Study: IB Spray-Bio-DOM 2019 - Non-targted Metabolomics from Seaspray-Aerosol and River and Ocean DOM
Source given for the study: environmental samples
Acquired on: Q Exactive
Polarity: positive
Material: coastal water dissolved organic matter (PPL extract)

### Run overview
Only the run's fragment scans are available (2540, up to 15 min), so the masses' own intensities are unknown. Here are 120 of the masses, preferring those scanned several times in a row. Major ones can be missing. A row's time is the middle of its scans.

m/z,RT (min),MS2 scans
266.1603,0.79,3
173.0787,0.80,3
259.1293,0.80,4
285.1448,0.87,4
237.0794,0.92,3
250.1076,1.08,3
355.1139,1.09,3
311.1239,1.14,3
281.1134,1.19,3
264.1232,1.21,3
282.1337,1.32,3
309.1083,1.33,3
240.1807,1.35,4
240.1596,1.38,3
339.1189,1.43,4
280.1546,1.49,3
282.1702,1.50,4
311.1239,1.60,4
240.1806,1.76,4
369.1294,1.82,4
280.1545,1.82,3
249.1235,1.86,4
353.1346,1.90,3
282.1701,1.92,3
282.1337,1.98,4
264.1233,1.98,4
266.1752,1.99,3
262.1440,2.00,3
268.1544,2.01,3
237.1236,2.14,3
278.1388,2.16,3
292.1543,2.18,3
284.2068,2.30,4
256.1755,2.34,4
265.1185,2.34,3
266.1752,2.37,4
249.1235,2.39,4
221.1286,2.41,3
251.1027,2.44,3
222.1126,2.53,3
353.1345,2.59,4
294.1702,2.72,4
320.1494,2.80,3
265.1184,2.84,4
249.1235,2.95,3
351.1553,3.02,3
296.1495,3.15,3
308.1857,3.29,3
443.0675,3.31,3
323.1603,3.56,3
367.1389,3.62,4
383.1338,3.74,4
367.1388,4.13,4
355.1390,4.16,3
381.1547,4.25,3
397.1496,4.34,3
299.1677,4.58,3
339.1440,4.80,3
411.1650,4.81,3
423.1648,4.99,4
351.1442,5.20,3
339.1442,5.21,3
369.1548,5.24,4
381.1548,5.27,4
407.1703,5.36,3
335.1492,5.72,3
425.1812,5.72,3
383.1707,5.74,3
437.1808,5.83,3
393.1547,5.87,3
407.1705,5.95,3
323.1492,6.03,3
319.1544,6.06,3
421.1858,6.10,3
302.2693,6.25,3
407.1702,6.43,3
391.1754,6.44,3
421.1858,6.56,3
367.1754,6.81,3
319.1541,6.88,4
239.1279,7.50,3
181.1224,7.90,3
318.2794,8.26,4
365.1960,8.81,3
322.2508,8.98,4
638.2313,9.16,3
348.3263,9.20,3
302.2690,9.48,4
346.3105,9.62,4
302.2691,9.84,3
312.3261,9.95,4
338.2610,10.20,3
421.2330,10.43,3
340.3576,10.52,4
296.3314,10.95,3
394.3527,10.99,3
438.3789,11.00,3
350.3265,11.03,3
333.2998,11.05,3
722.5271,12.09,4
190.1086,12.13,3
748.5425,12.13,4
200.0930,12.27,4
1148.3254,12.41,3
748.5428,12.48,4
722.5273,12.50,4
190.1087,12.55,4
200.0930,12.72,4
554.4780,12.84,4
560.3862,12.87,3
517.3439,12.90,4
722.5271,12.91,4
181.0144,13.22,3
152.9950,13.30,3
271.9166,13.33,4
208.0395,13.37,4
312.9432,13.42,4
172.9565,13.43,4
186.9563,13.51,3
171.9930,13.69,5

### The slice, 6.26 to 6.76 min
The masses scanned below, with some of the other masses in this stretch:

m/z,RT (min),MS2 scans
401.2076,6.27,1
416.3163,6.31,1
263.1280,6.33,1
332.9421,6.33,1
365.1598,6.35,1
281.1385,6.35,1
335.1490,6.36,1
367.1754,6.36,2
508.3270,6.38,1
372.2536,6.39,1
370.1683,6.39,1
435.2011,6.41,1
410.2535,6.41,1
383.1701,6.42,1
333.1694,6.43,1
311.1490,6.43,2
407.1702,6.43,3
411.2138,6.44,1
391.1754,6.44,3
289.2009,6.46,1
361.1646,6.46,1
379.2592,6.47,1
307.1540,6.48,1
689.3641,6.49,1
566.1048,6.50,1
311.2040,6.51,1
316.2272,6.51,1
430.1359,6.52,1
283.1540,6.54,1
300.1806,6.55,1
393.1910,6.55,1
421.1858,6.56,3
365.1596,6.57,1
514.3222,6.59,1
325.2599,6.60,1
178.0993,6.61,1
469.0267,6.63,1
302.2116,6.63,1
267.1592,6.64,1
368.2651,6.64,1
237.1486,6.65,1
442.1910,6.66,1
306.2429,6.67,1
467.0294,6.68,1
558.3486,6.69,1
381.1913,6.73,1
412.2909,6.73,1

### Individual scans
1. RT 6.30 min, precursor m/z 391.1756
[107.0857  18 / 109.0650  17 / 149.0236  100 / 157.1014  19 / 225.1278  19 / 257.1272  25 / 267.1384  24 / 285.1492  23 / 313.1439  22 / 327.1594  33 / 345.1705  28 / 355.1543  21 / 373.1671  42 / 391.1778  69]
Precursor loses 2 H2O to 355.1543, CH2O2 to 345.1705, CH2O2 + H2O to 327.1594. Low-mass fragments fit 157.1014 C12H13+, 109.0650 C7H9O+, 107.0857 C8H11+. No formula scored well. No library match.

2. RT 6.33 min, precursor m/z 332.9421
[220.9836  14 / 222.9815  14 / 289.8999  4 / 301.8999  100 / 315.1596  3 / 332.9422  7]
Precursor loses CH5N to 301.8999. Candidate ion formulas, none certain: C14H7BrClN2O+ 0.11. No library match.

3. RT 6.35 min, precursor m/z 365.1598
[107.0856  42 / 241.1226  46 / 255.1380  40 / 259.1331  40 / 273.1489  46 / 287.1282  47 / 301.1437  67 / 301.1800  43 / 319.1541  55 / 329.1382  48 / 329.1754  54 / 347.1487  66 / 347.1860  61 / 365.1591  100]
C19H25O7+; most likely C19H24O7 as [M+H]+. No structure assigned. Confidence 0.89.
Peaks: m/z 365.1591 C19H25O7+ precursor; m/z 347.1487 C19H23O6+ loss of H2O; m/z 329.1382 C19H21O5+ loss of 2 H2O; m/z 319.1541 C18H23O5+ loss of CH2O2; m/z 301.1437 C18H21O4+ loss of CH2O2 + H2O; m/z 287.1282 C17H19O4+ loss of C2H6O3; m/z 273.1489 C17H21O3+ loss of C2H4O4; m/z 259.1331 C16H19O3+ loss of C3H6O4; m/z 255.1380 C17H19O2+ loss of C2H6O5; m/z 241.1226 C16H17O2+ loss of C3H8O5; m/z 107.0856 C8H11+

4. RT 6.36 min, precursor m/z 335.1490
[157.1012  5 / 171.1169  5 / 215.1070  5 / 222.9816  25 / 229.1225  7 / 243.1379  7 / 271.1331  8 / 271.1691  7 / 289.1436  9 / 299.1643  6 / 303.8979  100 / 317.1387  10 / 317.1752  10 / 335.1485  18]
Composition C18H23O6+; not identified further. Some main peaks are unassigned, so the spectrum may be mixed.

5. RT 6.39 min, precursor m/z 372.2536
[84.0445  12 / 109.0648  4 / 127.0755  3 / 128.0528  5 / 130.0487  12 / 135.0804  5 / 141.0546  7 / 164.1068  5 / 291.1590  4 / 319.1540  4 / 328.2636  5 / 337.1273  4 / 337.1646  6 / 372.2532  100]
Precursor loses CO2 to 328.2636. Low-mass fragments fit 164.1068 C10H14NO+, 141.0546 C7H9O3+, 135.0804 C9H11O+, 127.0755 C7H11O2+, 109.0648 C7H9O+, 84.0445 C4H6NO+. Possible markers: 84.0445 (glutamate or glutamine fragment). No formula scored well. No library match.

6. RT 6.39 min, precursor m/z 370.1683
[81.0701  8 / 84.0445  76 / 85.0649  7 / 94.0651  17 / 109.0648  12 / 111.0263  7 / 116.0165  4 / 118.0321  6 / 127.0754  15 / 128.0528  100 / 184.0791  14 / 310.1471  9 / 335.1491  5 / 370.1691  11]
C18H28NO5S+; most likely C18H27NO5S as [M+H]+. No structure assigned. Confidence 0.83.
Peaks: m/z 370.1691 C18H28NO5S+ precursor; m/z 310.1471 C16H24NO3S+ loss of C2H4O2; m/z 184.0791 C9H14NOS+ loss of C9H14O4; m/z 128.0528 C6H10NS+; m/z 127.0754 C7H11O2+; m/z 118.0321 C4H8NOS+; m/z 116.0165 C4H6NOS+; m/z 111.0263 C6H7S+; m/z 109.0648 C7H9O+; m/z 94.0651 C6H8N+; m/z 85.0649 C5H9O+; m/z 84.0445 C4H6NO+; m/z 81.0701 C6H9+

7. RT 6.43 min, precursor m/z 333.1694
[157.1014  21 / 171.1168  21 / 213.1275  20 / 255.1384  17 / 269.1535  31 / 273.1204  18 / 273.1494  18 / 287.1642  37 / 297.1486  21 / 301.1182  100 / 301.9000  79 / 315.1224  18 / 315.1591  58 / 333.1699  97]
Composition C19H25O5+; not identified further. Confidence 1.00.
Peaks: m/z 333.1699 C19H25O5+ precursor; m/z 315.1591 C19H23O4+ loss of H2O; m/z 297.1486 C19H21O3+ loss of 2 H2O; m/z 287.1642 C18H23O3+ loss of CH2O2; m/z 273.1494 C17H21O3+ loss of C2H4O2; m/z 269.1535 C18H21O2+ loss of CH2O2 + H2O; m/z 255.1384 C17H19O2+ loss of C2H6O3; m/z 213.1275 C15H17O+ loss of C4H8O4; m/z 171.1168 C13H15+ loss of C6H10O5; m/z 157.1014 C12H13+ loss of C7H12O5

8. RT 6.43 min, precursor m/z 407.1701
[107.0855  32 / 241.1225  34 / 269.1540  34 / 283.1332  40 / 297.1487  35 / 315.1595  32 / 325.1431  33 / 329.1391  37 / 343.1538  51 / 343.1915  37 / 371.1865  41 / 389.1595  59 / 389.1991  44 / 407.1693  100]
C21H27O8+; most likely C21H26O8 as [M+H]+. No structure assigned. Confidence 0.84.
Peaks: m/z 407.1693 C21H27O8+ precursor; m/z 389.1595 C21H25O7+ loss of H2O; m/z 343.1538 C20H23O5+ loss of CH2O2 + H2O; m/z 329.1391 C19H21O5+ loss of C2H6O3; m/z 325.1431 C20H21O4+; m/z 315.1595 C19H23O4+ loss of C2H4O4; m/z 297.1487 C19H21O3+ loss of C2H6O5; m/z 283.1332 C18H19O3+ loss of C3H8O5; m/z 269.1540 C18H21O2+ loss of C3H6O6; m/z 241.1225 C16H17O2+ loss of C5H10O6; m/z 107.0855 C8H11+

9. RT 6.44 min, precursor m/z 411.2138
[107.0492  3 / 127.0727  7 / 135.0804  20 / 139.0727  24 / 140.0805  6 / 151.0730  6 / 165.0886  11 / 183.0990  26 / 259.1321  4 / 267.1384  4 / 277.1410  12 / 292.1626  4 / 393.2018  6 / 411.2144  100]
C21H27N6O3+; most likely C21H26N6O3 as [M+H]+. No structure assigned. Confidence 0.88. Likely class: Benzene and substituted derivatives.
Peaks: m/z 411.2144 C21H27N6O3+ precursor; m/z 277.1410 C12H17N6O2+ loss of C9H10O; m/z 183.0990 C6H11N6O+; m/z 165.0886 C6H9N6+; m/z 135.0804 C9H11O+; m/z 107.0492 C7H7O+
Possible structures for C21H26N6O3 [M+H]+ (probability): CC(C)(c1ccc(O)cc1)c1ccc(OCC(O)CNc2nc(N)nc(N)n2)cc1 (in silico), p=0.21; not listed, p=0.79

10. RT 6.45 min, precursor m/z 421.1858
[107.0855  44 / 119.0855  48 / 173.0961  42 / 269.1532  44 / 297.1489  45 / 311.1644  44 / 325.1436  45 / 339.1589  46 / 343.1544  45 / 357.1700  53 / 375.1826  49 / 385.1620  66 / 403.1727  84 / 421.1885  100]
C22H29O8+; most likely C22H28O8 as [M+H]+. No structure assigned. Confidence 0.84.
Peaks: m/z 421.1885 C22H29O8+ precursor; m/z 357.1700 C21H25O5+ loss of CH2O2 + H2O; m/z 343.1544 C20H23O5+ loss of C2H6O3; m/z 339.1589 C21H23O4+; m/z 325.1436 C20H21O4+; m/z 311.1644 C20H23O3+ loss of C2H6O5; m/z 297.1489 C19H21O3+ loss of C3H8O5; m/z 269.1532 C18H21O2+ loss of C4H8O6; m/z 173.0961 C12H13O+; m/z 119.0855 C9H11+; m/z 107.0855 C8H11+
Possible structures for C22H28O8 [M+H]+ (probability): CC1CC12C(=O)C1=C(C(=O)C2O)C2(C)CCCC(C)(CC(=O)O)C2C(O)C1OC=O, p=0.10; not listed, p=0.90

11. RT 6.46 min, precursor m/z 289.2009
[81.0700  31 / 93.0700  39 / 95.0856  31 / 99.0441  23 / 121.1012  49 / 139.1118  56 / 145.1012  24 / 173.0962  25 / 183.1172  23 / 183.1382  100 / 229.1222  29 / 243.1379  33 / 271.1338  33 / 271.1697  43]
Ion formula probably C15H29O5+. Confidence 0.75.
Peaks: m/z 183.1382 C11H19O2+ loss of C4H10O3; m/z 173.0962 C12H13O+; m/z 145.1012 C11H13+; m/z 139.1118 C9H15O+ loss of C6H14O4; m/z 121.1012 C9H13+; m/z 99.0441 C5H7O2+ loss of C10H22O3; m/z 95.0856 C7H11+ loss of C8H18O5; m/z 93.0700 C7H9+; m/z 81.0700 C6H9+
Possible structures for C15H28O5 [M+H]+ (probability): C=CCCCCCCC(=O)OCCOCCOCCO (in silico), p=0.12; not listed, p=0.88

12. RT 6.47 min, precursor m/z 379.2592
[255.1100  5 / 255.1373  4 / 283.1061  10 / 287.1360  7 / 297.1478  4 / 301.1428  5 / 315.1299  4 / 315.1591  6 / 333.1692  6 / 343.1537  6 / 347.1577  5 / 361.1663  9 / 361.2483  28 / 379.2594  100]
Ion formula probably C21H35N2O4+. This scan alone may not settle the call.

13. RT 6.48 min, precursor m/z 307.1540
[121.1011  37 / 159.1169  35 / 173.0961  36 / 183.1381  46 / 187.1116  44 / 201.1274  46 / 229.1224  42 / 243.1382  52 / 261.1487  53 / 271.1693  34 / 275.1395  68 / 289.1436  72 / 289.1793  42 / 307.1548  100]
C17H23O5+; most likely C17H22O5 as [M+H]+. No structure assigned. Confidence 0.78.
Peaks: m/z 307.1548 C17H23O5+ precursor; m/z 289.1436 C17H21O4+ loss of H2O; m/z 261.1487 C16H21O3+ loss of CH2O2; m/z 243.1382 C16H19O2+ loss of CH2O2 + H2O; m/z 229.1224 C15H17O2+ loss of C2H6O3; m/z 201.1274 C14H17O+ loss of C3H6O4; m/z 187.1116 C13H15O+ loss of C4H8O4; m/z 183.1381 C11H19O2+ loss of C6H4O3; m/z 173.0961 C12H13O+ loss of C5H10O4; m/z 159.1169 C12H15+ loss of C5H8O5; m/z 121.1011 C9H13+ loss of C8H10O5

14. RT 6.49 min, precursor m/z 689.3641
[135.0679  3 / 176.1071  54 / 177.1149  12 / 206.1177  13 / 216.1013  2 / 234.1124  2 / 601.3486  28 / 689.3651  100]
Candidate ion formulas, none certain: C36H53N2O11+ 0.19. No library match.

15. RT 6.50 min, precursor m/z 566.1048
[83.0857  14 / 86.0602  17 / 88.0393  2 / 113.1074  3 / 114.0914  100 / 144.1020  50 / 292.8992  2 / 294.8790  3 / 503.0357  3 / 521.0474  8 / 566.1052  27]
Low-mass fragments fit 144.1020 C7H14NO2+, 114.0914 C6H12NO+, 86.0602 C4H8NO+, 83.0857 C6H11+. No formula scored well. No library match.

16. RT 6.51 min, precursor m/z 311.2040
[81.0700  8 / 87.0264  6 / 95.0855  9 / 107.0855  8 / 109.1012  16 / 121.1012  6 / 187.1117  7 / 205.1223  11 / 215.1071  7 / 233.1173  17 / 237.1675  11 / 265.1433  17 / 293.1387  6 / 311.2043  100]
Ion formula probably C17H28NO4+. What was isolated is the M+1 isotope of that ion. Confidence 0.56.

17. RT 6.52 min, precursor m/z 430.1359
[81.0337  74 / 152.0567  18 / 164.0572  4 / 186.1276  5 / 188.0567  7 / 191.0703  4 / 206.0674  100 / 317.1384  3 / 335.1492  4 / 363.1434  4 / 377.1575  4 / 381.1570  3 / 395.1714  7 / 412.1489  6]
Low-mass fragments fit 81.0337 C5H5O+. Candidate ion formulas, none certain: C19H28NO6S2+ 0.31. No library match.

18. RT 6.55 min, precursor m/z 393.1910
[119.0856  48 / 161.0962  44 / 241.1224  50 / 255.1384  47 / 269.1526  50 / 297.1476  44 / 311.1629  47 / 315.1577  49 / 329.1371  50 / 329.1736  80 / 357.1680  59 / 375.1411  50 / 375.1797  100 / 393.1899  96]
C21H29O7+; most likely C21H28O7 as [M+H]+. No structure assigned. Confidence 0.87.
Peaks: m/z 393.1899 C21H29O7+ precursor; m/z 375.1797 C21H27O6+ loss of H2O; m/z 255.1384 C17H19O2+ loss of C4H10O5; m/z 241.1224 C16H17O2+ loss of C5H12O5; m/z 161.0962 C11H13O+; m/z 119.0856 C9H11+

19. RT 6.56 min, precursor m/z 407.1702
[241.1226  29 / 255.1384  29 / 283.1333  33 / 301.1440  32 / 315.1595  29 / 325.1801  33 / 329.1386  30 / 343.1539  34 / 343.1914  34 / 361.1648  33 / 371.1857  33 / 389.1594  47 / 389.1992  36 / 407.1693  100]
C21H27O8+; most likely C21H26O8 as [M+H]+. No structure assigned. Confidence 0.84.
Peaks: m/z 407.1693 C21H27O8+ precursor; m/z 389.1594 C21H25O7+ loss of H2O; m/z 361.1648 C20H25O6+ loss of CH2O2; m/z 343.1539 C20H23O5+ loss of CH2O2 + H2O; m/z 329.1386 C19H21O5+ loss of C2H6O3; m/z 315.1595 C19H23O4+ loss of C2H4O4; m/z 301.1440 C18H21O4+ loss of C3H6O4; m/z 283.1333 C18H19O3+ loss of C3H8O5; m/z 255.1384 C17H19O2+ loss of C4H8O6; m/z 241.1226 C16H17O2+ loss of C5H10O6

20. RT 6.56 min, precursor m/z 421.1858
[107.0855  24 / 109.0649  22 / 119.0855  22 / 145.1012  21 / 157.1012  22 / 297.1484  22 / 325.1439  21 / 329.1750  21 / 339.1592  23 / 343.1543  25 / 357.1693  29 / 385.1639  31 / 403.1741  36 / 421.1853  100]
C22H29O8+; most likely C22H28O8 as [M+H]+. No structure assigned. Confidence 0.86.
Peaks: m/z 421.1853 C22H29O8+ precursor; m/z 385.1639 C22H25O6+ loss of 2 H2O; m/z 357.1693 C21H25O5+ loss of CH2O2 + H2O; m/z 343.1543 C20H23O5+ loss of C2H6O3; m/z 339.1592 C21H23O4+; m/z 329.1750 C20H25O4+ loss of C2H4O4; m/z 325.1439 C20H21O4+; m/z 297.1484 C19H21O3+ loss of C3H8O5; m/z 157.1012 C12H13+; m/z 145.1012 C11H13+; m/z 119.0855 C9H11+; m/z 109.0649 C7H9O+; m/z 107.0855 C8H11+
Possible structures for C22H28O8 [M+H]+ (probability): CC1CC12C(=O)C1=C(C(=O)C2O)C2(C)CCCC(C)(CC(=O)O)C2C(O)C1OC=O, p=0.10; not listed, p=0.90

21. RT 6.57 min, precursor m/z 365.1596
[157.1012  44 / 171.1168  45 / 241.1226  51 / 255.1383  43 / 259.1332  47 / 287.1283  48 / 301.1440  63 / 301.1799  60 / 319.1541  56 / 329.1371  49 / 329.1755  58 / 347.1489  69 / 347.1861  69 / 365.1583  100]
C19H25O7+; most likely C19H24O7 as [M+H]+. No structure assigned. Confidence 0.88.
Peaks: m/z 365.1583 C19H25O7+ precursor; m/z 347.1489 C19H23O6+ loss of H2O; m/z 319.1541 C18H23O5+ loss of CH2O2; m/z 301.1440 C18H21O4+ loss of CH2O2 + H2O; m/z 287.1283 C17H19O4+ loss of C2H6O3; m/z 259.1332 C16H19O3+ loss of C3H6O4; m/z 255.1383 C17H19O2+ loss of C2H6O5; m/z 241.1226 C16H17O2+ loss of C3H8O5; m/z 171.1168 C13H15+ loss of C6H10O7; m/z 157.1012 C12H13+

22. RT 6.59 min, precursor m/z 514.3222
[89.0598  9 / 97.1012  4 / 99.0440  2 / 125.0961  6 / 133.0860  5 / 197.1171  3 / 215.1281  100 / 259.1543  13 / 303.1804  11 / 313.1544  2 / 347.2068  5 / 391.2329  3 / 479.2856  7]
C23H48NO11+; most likely C23H44O11 as [M+NH4]+. No structure assigned. Confidence 0.88.
Peaks: m/z 479.2856 C23H43O10+ loss of H2O + NH3; m/z 259.1543 C13H23O5+; m/z 215.1281 C11H19O4+; m/z 133.0860 C6H13O3+; m/z 125.0961 C8H13O+; m/z 97.1012 C7H13+; m/z 89.0598 C4H9O2+
Possible structures for C23H44O11 [M+NH4]+ (probability): O=C(O)CCCCCCCC(=O)OCCOCCOCCOCCOCCOCCOCCO (in silico), p=0.15; O=C(CCCCCCCC(=O)OCCOCCOCCOCCO)OCCOCCOCCO (in silico), p=0.07; not listed, p=0.78

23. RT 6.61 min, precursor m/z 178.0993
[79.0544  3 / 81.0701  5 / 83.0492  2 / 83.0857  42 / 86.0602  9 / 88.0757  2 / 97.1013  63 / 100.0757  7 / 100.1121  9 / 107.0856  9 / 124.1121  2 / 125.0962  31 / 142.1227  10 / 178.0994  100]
[M+H]+ of C8H16ClNO; best candidate, uncertain: 8-chlorooctanamide, NC(=O)CCCCCCCCl. Confidence 0.64. Likely class: Fatty Acyls.
Peaks: m/z 178.0994 C8H17ClNO+ precursor; m/z 142.1227 C8H16NO+ loss of HCl; m/z 100.1121 C6H14N+ loss of C2H3ClO; m/z 100.0757 C5H10NO+ loss of C3H7Cl; m/z 97.1013 C7H13+ loss of CH4ClNO; m/z 86.0602 C4H8NO+ loss of C4H9Cl; m/z 83.0857 C6H11+ loss of C2H6ClNO; m/z 81.0701 C6H9+; m/z 79.0544 C6H7+
Possible structures for C8H16ClNO [M+H]+ (probability): 8-chlorooctanamide, NC(=O)CCCCCCCCl, p=0.64; not listed, p=0.36

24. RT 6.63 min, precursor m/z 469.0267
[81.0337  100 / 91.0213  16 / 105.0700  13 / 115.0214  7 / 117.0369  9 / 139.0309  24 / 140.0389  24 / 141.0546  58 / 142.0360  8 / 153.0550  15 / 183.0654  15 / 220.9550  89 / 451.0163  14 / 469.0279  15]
Precursor loses H2O to 451.0163. Low-mass fragments fit 153.0550 C8H9O3+, 141.0546 C7H9O3+, 105.0700 C8H9+, 81.0337 C5H5O+. No formula scored well. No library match.

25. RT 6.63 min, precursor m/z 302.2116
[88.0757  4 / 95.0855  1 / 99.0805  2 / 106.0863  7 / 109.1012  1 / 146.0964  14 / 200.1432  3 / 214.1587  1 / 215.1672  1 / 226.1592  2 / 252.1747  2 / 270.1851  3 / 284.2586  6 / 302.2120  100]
Ion formula probably C19H28NO2+. Confidence 0.62.
Peaks: m/z 302.2120 C19H28NO2+ precursor; m/z 270.1851 C18H24NO+ loss of CH4O; m/z 252.1747 C18H22N+; m/z 226.1592 C16H20N+ loss of C3H8O2; m/z 214.1587 C15H20N+ loss of C4H8O2; m/z 200.1432 C14H18N+ loss of C5H10O2; m/z 146.0964 C10H12N+ loss of C9H16O2; m/z 109.1012 C8H13+ loss of C11H15NO2; m/z 106.0863 C4H12NO2+ loss of C15H16; m/z 99.0805 C6H11O+; m/z 95.0855 C7H11+; m/z 88.0757 C4H10NO+

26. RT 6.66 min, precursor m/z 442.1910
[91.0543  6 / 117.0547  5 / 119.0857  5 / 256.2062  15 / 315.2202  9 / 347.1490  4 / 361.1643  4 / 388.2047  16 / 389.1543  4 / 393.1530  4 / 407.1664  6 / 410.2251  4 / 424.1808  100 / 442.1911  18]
Precursor loses H2O to 424.1808. Low-mass fragments fit 119.0857 C9H11+, 91.0543 C7H7+. Candidate ion formulas, none certain: C23H34Cl2NO3+ 0.09. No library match.

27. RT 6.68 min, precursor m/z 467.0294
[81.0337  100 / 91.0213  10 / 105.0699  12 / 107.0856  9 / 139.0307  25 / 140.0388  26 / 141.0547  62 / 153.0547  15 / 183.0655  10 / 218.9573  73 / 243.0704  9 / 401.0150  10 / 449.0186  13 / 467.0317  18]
Precursor loses H2O to 449.0186. Low-mass fragments fit 153.0547 C8H9O3+, 141.0547 C7H9O3+, 107.0856 C8H11+, 105.0699 C8H9+, 81.0337 C5H5O+. No formula scored well. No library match.

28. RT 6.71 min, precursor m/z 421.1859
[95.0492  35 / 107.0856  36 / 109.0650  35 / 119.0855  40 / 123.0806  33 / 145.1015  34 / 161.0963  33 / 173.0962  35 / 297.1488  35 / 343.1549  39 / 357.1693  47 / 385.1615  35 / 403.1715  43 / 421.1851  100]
C22H29O8+; most likely C22H28O8 as [M+H]+. No structure assigned. Confidence 0.86.
Peaks: m/z 421.1851 C22H29O8+ precursor; m/z 357.1693 C21H25O5+ loss of CH2O2 + H2O; m/z 343.1549 C20H23O5+ loss of C2H6O3; m/z 297.1488 C19H21O3+ loss of C3H8O5; m/z 173.0962 C12H13O+; m/z 161.0963 C11H13O+; m/z 145.1015 C11H13+; m/z 123.0806 C8H11O+; m/z 119.0855 C9H11+; m/z 109.0650 C7H9O+; m/z 107.0856 C8H11+; m/z 95.0492 C6H7O+

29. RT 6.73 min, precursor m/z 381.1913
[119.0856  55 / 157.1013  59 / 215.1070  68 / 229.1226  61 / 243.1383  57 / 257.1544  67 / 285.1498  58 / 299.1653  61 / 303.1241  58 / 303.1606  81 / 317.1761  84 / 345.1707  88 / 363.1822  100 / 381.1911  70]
C20H29O7+; most likely C20H28O7 as [M+H]+. No structure assigned. Confidence 0.86.
Peaks: m/z 381.1911 C20H29O7+ precursor; m/z 345.1707 C20H25O5+ loss of 2 H2O; m/z 299.1653 C19H23O3+; m/z 257.1544 C17H21O2+ loss of C3H8O5; m/z 243.1383 C16H19O2+ loss of C4H10O5; m/z 229.1226 C15H17O2+ loss of C5H12O5; m/z 215.1070 C14H15O2+ loss of C6H14O5; m/z 157.1013 C12H13+; m/z 119.0856 C9H11+

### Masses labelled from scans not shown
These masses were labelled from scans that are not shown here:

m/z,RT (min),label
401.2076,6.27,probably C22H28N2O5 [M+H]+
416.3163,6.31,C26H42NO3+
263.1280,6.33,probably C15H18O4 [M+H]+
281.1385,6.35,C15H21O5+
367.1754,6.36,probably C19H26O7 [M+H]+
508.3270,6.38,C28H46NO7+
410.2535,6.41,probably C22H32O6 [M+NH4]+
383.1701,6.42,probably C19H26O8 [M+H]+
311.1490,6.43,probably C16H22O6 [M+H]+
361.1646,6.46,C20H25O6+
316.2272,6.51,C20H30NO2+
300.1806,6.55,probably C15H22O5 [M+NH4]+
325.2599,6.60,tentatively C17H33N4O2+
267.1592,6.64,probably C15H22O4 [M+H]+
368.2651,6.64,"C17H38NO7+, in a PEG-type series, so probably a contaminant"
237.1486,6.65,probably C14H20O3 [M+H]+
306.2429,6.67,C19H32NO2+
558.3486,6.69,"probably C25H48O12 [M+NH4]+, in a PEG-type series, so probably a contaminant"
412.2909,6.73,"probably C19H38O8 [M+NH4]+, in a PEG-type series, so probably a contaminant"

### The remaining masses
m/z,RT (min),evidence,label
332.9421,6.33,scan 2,unknown
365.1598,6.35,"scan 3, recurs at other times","probably C19H24O7 [M+H]+ (perhaps background, or a peak's tail)"
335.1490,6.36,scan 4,probably C18H23O6+ (the spectrum may be mixed)
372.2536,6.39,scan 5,unknown
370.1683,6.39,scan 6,probably C18H27NO5S [M+H]+
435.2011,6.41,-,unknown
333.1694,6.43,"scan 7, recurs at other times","C19H25O5+ (perhaps background, or a peak's tail)"
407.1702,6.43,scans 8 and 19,probably C21H26O8 [M+H]+
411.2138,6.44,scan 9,probably C21H26N6O3 [M+H]+
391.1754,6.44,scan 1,unknown
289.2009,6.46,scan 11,tentatively C15H29O5+
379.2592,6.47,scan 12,tentatively C21H35N2O4+
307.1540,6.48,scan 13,probably C17H22O5 [M+H]+
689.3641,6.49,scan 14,unknown
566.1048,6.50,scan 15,unknown
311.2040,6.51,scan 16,perhaps an isotope peak of C17H28NO4+
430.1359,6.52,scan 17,unknown
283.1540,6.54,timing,probably [M+H]+ of the molecule that gives 300.1806 (C15H22O5)
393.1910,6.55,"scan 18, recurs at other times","probably C21H28O7 [M+H]+ (perhaps background, or a peak's tail)"
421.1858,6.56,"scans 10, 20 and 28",probably C22H28O8 [M+H]+
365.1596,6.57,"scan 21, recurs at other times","probably C19H24O7 [M+H]+ (perhaps background, or a peak's tail)"
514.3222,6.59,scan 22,"probably C23H44O11 [M+NH4]+, in a PEG-type series, so probably a contaminant"
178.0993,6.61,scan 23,"tentatively 8-chlorooctanamide, C8H16ClNO [M+H]+"
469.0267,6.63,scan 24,unknown
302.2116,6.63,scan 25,tentatively C19H28NO2+
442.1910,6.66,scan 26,unknown
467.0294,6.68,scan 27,unknown
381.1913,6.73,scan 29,probably C20H28O7 [M+H]+

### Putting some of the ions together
- At 6.55 min, 2 masses probably come from one molecule, C15H22O5: 300.1806 [M+NH4]+ and 283.1540 [M+H]+.